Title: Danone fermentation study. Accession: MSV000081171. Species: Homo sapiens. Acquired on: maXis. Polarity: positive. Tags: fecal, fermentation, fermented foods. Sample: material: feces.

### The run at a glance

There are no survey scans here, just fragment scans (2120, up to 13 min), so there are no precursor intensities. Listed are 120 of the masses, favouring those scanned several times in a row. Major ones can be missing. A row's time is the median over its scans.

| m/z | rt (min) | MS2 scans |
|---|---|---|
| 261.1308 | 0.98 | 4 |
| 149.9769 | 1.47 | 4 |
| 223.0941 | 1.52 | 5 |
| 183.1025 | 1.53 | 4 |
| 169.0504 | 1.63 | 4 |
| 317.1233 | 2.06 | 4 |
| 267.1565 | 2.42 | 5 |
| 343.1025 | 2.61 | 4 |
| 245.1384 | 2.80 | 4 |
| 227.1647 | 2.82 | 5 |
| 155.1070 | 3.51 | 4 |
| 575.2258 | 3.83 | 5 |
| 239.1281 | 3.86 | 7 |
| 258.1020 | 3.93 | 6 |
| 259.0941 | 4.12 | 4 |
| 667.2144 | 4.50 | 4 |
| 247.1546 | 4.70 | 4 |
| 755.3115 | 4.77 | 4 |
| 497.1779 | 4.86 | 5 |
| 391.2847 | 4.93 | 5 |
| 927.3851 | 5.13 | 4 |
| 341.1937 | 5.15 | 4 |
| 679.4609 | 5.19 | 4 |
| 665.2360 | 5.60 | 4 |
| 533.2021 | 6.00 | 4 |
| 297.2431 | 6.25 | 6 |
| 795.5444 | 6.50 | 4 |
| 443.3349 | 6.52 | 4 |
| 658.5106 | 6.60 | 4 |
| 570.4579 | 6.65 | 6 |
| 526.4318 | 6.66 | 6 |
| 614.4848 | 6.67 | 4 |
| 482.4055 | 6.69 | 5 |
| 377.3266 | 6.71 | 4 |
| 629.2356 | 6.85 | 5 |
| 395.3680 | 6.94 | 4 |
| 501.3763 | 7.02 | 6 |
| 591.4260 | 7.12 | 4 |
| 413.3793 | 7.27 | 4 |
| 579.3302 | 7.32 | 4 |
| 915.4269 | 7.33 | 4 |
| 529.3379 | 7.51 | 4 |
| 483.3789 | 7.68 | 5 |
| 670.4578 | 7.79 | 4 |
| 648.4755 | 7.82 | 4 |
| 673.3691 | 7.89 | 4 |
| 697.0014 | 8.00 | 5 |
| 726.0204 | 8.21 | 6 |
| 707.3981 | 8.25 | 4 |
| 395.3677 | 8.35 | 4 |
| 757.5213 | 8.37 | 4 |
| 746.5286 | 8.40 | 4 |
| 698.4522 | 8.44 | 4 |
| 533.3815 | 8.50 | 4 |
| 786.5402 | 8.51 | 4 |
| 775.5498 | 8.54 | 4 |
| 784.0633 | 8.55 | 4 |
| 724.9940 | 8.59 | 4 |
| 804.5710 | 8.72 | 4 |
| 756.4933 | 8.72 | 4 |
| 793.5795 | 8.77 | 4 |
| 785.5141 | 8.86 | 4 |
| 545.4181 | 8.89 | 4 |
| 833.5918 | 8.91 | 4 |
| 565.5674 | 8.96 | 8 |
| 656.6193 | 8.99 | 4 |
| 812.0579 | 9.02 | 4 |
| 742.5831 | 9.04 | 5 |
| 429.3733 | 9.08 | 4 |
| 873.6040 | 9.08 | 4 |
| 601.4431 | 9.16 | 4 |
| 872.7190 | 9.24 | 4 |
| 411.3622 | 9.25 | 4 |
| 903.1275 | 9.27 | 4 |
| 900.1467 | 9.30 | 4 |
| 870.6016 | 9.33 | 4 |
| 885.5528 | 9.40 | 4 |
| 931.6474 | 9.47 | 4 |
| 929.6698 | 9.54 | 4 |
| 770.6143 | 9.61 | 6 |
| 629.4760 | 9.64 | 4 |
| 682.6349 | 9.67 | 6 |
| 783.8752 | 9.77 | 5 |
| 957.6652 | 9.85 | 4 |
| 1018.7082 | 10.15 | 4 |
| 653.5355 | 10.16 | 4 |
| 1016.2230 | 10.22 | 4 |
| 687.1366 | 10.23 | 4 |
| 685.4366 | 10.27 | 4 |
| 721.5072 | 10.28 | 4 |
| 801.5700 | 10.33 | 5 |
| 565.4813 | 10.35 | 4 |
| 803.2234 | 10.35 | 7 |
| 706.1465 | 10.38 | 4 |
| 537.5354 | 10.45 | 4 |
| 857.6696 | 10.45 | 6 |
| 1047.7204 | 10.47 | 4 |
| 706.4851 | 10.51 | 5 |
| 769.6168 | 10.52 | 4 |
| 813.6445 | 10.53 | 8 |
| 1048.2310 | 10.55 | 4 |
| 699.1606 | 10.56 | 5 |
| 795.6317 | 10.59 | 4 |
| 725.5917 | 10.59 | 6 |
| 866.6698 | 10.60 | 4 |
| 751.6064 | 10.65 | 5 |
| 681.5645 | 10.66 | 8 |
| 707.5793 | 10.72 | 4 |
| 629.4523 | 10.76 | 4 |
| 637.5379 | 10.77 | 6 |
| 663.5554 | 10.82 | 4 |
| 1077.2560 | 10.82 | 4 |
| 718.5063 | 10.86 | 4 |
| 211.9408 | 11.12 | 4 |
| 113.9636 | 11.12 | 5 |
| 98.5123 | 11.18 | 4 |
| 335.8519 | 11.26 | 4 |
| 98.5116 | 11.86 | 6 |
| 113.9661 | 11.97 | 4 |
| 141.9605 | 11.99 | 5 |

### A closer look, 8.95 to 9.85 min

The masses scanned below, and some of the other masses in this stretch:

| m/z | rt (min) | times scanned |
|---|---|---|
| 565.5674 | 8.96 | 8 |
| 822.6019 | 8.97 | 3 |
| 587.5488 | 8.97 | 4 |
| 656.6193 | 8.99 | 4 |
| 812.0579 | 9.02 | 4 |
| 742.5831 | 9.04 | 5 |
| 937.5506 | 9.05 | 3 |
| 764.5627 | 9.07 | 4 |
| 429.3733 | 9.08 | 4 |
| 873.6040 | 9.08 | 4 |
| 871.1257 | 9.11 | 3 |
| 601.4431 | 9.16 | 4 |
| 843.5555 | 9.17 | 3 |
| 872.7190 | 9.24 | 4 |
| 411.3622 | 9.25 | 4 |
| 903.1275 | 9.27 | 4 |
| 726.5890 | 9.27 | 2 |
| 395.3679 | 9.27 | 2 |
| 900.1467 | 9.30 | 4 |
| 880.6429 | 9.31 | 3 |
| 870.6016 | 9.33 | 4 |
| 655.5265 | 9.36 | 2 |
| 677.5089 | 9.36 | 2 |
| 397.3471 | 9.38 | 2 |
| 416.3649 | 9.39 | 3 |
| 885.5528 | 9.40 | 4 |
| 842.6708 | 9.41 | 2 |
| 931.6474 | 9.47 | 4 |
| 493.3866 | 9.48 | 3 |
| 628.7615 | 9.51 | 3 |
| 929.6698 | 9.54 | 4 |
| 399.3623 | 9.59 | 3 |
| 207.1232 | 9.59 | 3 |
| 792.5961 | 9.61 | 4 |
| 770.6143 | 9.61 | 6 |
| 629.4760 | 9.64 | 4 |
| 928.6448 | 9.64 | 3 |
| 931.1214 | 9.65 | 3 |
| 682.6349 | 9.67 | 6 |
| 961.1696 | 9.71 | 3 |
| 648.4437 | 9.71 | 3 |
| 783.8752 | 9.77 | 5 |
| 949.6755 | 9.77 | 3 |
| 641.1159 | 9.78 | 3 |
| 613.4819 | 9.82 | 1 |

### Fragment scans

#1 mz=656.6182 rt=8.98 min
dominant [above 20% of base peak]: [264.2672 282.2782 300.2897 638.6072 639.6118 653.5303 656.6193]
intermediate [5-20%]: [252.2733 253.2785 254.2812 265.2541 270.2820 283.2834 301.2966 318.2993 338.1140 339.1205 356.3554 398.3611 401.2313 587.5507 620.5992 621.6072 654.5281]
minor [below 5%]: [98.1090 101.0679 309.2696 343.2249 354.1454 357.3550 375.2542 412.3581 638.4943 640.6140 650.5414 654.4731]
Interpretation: Ion C40H82NO5+, likely [M+H]+ of C40H81NO5; structure open. Confidence 0.94. Class: Sphingolipids.
Peak formulas, by exact mass:
656.6193 C40H82NO5+ (precursor)
638.6072 C40H80NO4+
620.5992 C40H78NO3+
318.2993 C18H40NO3+
300.2897 C18H38NO2+
282.2782 C18H36NO+
265.2541 C18H33O+

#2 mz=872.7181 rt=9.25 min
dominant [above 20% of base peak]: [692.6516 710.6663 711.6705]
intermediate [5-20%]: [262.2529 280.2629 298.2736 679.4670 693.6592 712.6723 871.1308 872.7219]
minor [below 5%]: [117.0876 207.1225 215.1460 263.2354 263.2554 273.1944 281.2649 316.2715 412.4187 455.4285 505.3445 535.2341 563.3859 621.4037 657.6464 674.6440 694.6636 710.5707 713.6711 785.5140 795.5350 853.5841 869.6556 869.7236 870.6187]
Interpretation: Ion C50H98NO10+, likely [M+H]+ of C50H97NO10; structure open. Confidence 0.95.
Peak formulas, by exact mass:
872.7219 C50H98NO10+ (precursor)
710.6663 C44H88NO5+
693.6592 C48H85O2+
692.6516 C48H84O2+•
298.2736 C18H36NO2+
280.2629 C18H34NO+
262.2529 C18H32N+

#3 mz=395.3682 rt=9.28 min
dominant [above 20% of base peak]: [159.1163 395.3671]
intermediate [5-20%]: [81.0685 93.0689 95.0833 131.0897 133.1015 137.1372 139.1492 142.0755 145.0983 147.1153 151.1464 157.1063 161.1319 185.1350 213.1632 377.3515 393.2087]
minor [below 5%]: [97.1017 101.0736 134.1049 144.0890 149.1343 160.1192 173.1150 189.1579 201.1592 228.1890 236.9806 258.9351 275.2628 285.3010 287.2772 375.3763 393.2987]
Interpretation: Best ion formula, uncertain: C29H47+.

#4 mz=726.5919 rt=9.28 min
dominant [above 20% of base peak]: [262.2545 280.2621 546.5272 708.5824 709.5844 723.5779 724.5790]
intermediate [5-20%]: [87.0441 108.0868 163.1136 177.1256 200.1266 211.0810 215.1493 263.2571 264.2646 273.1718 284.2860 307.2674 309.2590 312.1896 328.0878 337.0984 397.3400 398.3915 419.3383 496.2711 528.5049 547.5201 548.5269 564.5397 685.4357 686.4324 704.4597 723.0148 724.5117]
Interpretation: Composition C42H80NO8+; not identified further.

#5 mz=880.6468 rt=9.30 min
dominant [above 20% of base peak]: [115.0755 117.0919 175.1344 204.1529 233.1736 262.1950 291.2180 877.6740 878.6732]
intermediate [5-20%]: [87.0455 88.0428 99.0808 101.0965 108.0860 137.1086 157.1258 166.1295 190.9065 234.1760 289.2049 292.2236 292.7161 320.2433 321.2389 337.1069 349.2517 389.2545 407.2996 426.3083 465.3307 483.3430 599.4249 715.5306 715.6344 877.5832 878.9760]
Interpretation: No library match. Formula: undetermined. Small ions: 117.0919 C6H13O2+, 101.0965 C6H13O+, 99.0808 C6H11O+.

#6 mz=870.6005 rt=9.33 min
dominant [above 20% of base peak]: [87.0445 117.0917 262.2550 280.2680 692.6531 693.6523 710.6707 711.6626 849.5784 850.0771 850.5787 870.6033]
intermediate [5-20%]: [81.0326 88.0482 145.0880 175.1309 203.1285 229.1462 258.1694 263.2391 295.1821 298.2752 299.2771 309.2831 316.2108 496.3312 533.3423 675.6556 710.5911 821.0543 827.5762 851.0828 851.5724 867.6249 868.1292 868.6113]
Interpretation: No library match. Formula: undetermined. Small ions: 117.0917 C6H13O2+, 87.0445 C4H7O2+.

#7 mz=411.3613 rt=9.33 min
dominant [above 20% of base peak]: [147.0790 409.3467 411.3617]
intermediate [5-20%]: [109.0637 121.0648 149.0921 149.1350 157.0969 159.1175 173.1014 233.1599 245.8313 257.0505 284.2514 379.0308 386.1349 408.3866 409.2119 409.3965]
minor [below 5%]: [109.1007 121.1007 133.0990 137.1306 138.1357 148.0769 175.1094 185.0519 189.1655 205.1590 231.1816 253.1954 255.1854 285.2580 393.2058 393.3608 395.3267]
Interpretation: Best ion formula, uncertain: C29H47O+.

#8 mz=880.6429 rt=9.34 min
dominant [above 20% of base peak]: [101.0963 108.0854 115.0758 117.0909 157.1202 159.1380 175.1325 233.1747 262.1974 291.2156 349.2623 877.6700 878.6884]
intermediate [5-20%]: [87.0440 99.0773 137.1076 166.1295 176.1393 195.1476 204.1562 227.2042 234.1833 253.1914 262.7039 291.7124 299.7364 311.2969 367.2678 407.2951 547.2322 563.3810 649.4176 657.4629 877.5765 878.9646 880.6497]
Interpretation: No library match. Formula: undetermined. Small ions: 137.1076 C8H13N2+, 115.0758 C6H11O2+, 87.0440 C4H7O2+.

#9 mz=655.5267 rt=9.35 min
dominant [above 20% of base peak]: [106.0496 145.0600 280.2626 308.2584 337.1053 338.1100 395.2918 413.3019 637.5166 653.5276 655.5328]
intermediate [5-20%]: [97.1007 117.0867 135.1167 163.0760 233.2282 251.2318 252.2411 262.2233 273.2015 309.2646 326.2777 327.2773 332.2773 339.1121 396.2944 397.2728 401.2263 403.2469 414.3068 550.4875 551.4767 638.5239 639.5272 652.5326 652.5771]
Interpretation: Tentatively CC(C)CCCCCCCCCCCC(=O)OC(CCCCCCCCCCCC(C)C)CC(=O)NCC(=O)NC(CO)C(=O)O or a related isomer (C37H70N2O7, [M+H]+). Confidence 0.51. Class: Carboxylic acids and derivatives. A better scan would help confirm this.
Peak formulas, by exact mass:
655.5328 C37H71N2O7+ (precursor)
637.5166 C37H69N2O6+
551.4767 C33H63N2O4+
413.3019 C22H41N2O5+
403.2469 C19H35N2O7+
397.2728 C21H37N2O5+
395.2918 C22H39N2O4+
308.2584 C19H34NO2+
280.2626 C18H34NO+
233.2282 C17H29+
163.0760 C10H11O2+
135.1167 C10H15+
106.0496 C3H8NO3+
97.1007 C7H13+
Candidates for C37H70N2O7 [M+H]+, with the chance of each:
CC(C)CCCCCCCCCCCC(=O)OC(CCCCCCCCCCCC(C)C)CC(=O)NCC(=O)NC(CO)C(=O)O, p=0.28
NAGlySer 15:0/17:0, CCCCCCCCCCCCCCC(=O)OC(CCCCCCCC)CCCCCCCC(=O)NCC(=O)NC(CO)C(=O)O, p=0.03
other, p=0.69

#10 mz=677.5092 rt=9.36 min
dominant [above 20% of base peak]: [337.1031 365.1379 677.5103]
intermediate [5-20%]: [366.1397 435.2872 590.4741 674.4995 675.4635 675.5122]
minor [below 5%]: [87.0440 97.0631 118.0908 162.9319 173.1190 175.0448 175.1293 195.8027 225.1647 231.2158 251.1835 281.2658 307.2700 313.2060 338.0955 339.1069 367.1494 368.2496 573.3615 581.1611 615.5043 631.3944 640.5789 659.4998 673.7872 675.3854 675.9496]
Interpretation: Appears at about the same time as scan 9, and the two masses fit one molecule, C37H70N2O7, as [M+H]+ there and [M+Na]+ here. The ion is then C37H70N2NaO7+.

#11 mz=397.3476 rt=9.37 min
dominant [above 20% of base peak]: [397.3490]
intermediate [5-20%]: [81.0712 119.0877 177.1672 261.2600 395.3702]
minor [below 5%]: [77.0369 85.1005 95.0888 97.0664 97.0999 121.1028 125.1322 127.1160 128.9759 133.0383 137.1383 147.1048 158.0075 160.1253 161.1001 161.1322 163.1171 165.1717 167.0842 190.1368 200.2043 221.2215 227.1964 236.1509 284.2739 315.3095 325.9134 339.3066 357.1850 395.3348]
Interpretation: Best ion formula, uncertain: C28H45O+. A better scan would help confirm this.

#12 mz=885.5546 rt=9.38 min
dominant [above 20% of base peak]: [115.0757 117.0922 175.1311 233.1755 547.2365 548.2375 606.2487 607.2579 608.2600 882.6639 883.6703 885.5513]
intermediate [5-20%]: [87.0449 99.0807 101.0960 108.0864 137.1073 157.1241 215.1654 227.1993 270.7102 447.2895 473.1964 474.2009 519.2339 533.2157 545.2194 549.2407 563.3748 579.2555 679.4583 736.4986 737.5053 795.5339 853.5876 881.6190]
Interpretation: Ion C55H73N4O6+, likely [M+H]+ of C55H72N4O6; structure open. Confidence 0.78. Class: Tetrapyrroles and derivatives.
Peak formulas, by exact mass:
885.5513 C55H73N4O6+ (precursor)
679.4583 C43H59N4O3+
607.2579 C35H35N4O6+
606.2487 C35H34N4O6+•
547.2365 C33H31N4O4+
545.2194 C33H29N4O4+
474.2009 C27H28N3O5+
447.2895 C30H39O3+
215.1654 C12H23O3+
137.1073 C8H13N2+
117.0922 C6H13O2+
115.0757 C6H11O2+
101.0960 C6H13O+
99.0807 C6H11O+
87.0449 C4H7O2+

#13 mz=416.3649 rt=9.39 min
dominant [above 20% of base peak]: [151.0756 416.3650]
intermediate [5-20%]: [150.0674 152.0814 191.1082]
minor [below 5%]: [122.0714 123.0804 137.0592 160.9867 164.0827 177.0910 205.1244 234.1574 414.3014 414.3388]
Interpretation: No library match. Tentative formulas, best first: C24H51NO2P+ 0.10.

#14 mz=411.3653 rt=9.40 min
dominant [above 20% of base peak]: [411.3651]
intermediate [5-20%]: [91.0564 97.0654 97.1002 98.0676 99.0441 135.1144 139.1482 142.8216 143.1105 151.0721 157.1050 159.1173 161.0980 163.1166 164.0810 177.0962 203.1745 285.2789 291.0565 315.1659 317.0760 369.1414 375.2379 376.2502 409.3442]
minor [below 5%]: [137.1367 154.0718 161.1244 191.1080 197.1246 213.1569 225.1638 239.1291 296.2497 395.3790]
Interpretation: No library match. Formula: undetermined. Small ions: 159.1173 C12H15+, 139.1482 C10H19+, 97.0654 C6H9O+.

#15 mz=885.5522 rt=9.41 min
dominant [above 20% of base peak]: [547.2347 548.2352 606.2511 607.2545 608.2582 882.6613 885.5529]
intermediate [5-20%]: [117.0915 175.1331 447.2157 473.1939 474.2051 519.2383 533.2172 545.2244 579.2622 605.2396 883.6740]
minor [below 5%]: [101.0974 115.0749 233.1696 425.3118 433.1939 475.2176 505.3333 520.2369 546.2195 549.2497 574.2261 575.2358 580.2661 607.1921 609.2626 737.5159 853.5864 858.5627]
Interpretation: Ion C55H73N4O6+, likely [M+H]+ of C55H72N4O6; structure open. Confidence 0.84. Class: Tetrapyrroles and derivatives.
Peak formulas, by exact mass:
885.5529 C55H73N4O6+ (precursor)
607.2545 C35H35N4O6+
606.2511 C35H34N4O6+•
605.2396 C35H33N4O6+
579.2622 C34H35N4O5+
547.2347 C33H31N4O4+
533.2172 C32H29N4O4+
519.2383 C32H31N4O3+
475.2176 C35H27N2+
175.1331 C9H19O3+
117.0915 C6H13O2+
115.0749 C6H11O2+

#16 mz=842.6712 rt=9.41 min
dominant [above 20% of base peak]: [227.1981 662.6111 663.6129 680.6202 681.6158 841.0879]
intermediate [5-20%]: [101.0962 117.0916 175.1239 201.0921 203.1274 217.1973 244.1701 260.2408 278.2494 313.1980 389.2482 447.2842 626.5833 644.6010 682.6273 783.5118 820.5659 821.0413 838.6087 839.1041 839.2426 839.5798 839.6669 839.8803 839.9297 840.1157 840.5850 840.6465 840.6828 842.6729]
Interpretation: Ion C48H92NO10+, likely [M+H]+ of C48H91NO10; structure open. Confidence 0.88.
Peak formulas, by exact mass:
842.6729 C48H92NO10+ (precursor)
681.6158 C46H81O3+
680.6202 C42H82NO5+
662.6111 C42H80NO4+
644.6010 C42H78NO3+
389.2482 C27H33O2+
278.2494 C18H32NO+
244.1701 C16H22NO+
203.1274 C10H19O4+
201.0921 C13H13O2+
117.0916 C6H13O2+
101.0962 C6H13O+

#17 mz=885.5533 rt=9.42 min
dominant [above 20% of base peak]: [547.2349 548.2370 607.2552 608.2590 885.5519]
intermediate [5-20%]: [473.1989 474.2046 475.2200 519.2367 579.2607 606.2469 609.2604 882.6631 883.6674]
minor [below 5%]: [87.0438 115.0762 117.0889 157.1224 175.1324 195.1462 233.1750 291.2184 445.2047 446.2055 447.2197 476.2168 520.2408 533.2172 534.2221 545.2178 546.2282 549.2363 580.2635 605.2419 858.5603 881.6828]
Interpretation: Ion C55H73N4O6+, likely [M+H]+ of C55H72N4O6; structure open. Confidence 0.85. Class: Tetrapyrroles and derivatives.
Peak formulas, by exact mass:
885.5519 C55H73N4O6+ (precursor)
607.2552 C35H35N4O6+
606.2469 C35H34N4O6+•
579.2607 C34H35N4O5+
547.2349 C33H31N4O4+
546.2282 C35H32NO5+
545.2178 C33H29N4O4+
533.2172 C32H29N4O4+
519.2367 C29H33N3O6+•
475.2200 C35H27N2+
233.1750 C12H25O4+
115.0762 C6H11O2+

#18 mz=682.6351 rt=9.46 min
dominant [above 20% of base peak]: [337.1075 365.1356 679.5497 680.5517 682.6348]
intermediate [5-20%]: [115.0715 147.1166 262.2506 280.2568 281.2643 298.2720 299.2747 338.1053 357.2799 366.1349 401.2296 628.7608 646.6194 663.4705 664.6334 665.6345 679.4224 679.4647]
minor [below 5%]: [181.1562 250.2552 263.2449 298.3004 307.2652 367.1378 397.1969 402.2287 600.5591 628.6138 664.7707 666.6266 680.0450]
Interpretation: Composition C42H84NO5+; not identified further. A better scan would help confirm this.

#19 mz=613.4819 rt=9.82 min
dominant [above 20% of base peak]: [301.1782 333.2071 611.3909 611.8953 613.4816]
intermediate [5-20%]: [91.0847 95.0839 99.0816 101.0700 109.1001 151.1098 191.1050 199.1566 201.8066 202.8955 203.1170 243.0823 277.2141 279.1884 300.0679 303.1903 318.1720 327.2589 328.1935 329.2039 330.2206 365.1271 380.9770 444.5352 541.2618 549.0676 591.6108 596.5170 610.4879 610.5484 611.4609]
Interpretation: Best ion formula, uncertain: C39H65O5+. A better scan would help confirm this.

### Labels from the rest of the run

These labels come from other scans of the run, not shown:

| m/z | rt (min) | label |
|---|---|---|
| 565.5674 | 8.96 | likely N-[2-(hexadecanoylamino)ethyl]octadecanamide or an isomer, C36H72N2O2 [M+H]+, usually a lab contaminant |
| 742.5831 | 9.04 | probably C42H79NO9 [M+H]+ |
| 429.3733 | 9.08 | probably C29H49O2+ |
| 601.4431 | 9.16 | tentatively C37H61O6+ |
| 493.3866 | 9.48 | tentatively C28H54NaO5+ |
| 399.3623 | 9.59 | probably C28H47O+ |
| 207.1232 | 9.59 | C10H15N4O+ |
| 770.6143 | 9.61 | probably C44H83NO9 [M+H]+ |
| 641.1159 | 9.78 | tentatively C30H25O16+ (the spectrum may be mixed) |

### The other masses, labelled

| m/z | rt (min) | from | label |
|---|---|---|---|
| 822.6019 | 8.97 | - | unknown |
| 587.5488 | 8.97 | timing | probably [M+Na]+ of the molecule that gives 565.5674 (likely N-[2-(hexadecanoylamino)ethyl]octadecanamide or an isomer), usually a lab contaminant |
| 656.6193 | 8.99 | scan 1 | probably C40H81NO5 [M+H]+ |
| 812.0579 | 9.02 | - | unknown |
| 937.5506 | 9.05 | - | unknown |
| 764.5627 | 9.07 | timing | probably [M+Na]+ of the molecule that gives 742.5831 (C42H79NO9) |
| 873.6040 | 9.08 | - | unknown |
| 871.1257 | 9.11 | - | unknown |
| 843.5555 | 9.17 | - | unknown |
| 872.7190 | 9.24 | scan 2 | probably C50H97NO10 [M+H]+ |
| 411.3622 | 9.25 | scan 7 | tentatively C29H47O+ |
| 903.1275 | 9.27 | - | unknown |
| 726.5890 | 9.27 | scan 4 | probably C42H80NO8+ |
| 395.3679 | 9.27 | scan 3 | tentatively C29H47+ |
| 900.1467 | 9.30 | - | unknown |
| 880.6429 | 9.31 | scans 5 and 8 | unknown |
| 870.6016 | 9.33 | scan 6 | unknown |
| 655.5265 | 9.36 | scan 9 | tentatively CC(C)CCCCCCCCCCCC(=O)OC(CCCCCCCCCCCC(C)C)CC(=O)NCC(=O)NC(CO)C(=O)O or an isomer, C37H70N2O7 [M+H]+ |
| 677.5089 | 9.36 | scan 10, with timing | probably [M+Na]+ of the molecule that gives 655.5265 (C37H70N2O7) |
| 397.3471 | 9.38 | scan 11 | tentatively C28H45O+ |
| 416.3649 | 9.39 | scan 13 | unknown |
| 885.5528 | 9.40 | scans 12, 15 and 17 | probably C55H72N4O6 [M+H]+ |
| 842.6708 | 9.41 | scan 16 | probably C48H91NO10 [M+H]+ |
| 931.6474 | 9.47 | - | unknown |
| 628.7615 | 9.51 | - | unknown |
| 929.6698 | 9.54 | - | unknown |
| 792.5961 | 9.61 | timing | probably [M+Na]+ of the molecule that gives 770.6143 (C44H83NO9) |
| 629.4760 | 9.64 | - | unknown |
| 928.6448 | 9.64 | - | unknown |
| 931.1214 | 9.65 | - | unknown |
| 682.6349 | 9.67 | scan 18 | probably C42H84NO5+ |
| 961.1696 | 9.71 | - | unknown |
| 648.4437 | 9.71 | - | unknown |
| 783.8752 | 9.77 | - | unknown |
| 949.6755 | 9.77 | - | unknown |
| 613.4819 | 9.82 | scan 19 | tentatively C39H65O5+ |

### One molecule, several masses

- At 8.96 min, 2 masses probably come from one molecule, likely N-[2-(hexadecanoylamino)ethyl]octadecanamide or an isomer (C36H72N2O2), usually a lab contaminant: 565.5674 [M+H]+ and 587.5488 [M+Na]+.
- At 9.04 min, 2 masses probably come from one molecule, C42H79NO9: 742.5831 [M+H]+ and 764.5627 [M+Na]+.
- At 9.36 min, 2 masses probably come from one molecule, tentatively CC(C)CCCCCCCCCCCC(=O)OC(CCCCCCCCCCCC(C)C)CC(=O)NCC(=O)NC(CO)C(=O)O or an isomer (C37H70N2O7): 655.5265 [M+H]+ and 677.5089 [M+Na]+.
- At 9.61 min, 2 masses probably come from one molecule, C44H83NO9: 770.6143 [M+H]+ and 792.5961 [M+Na]+.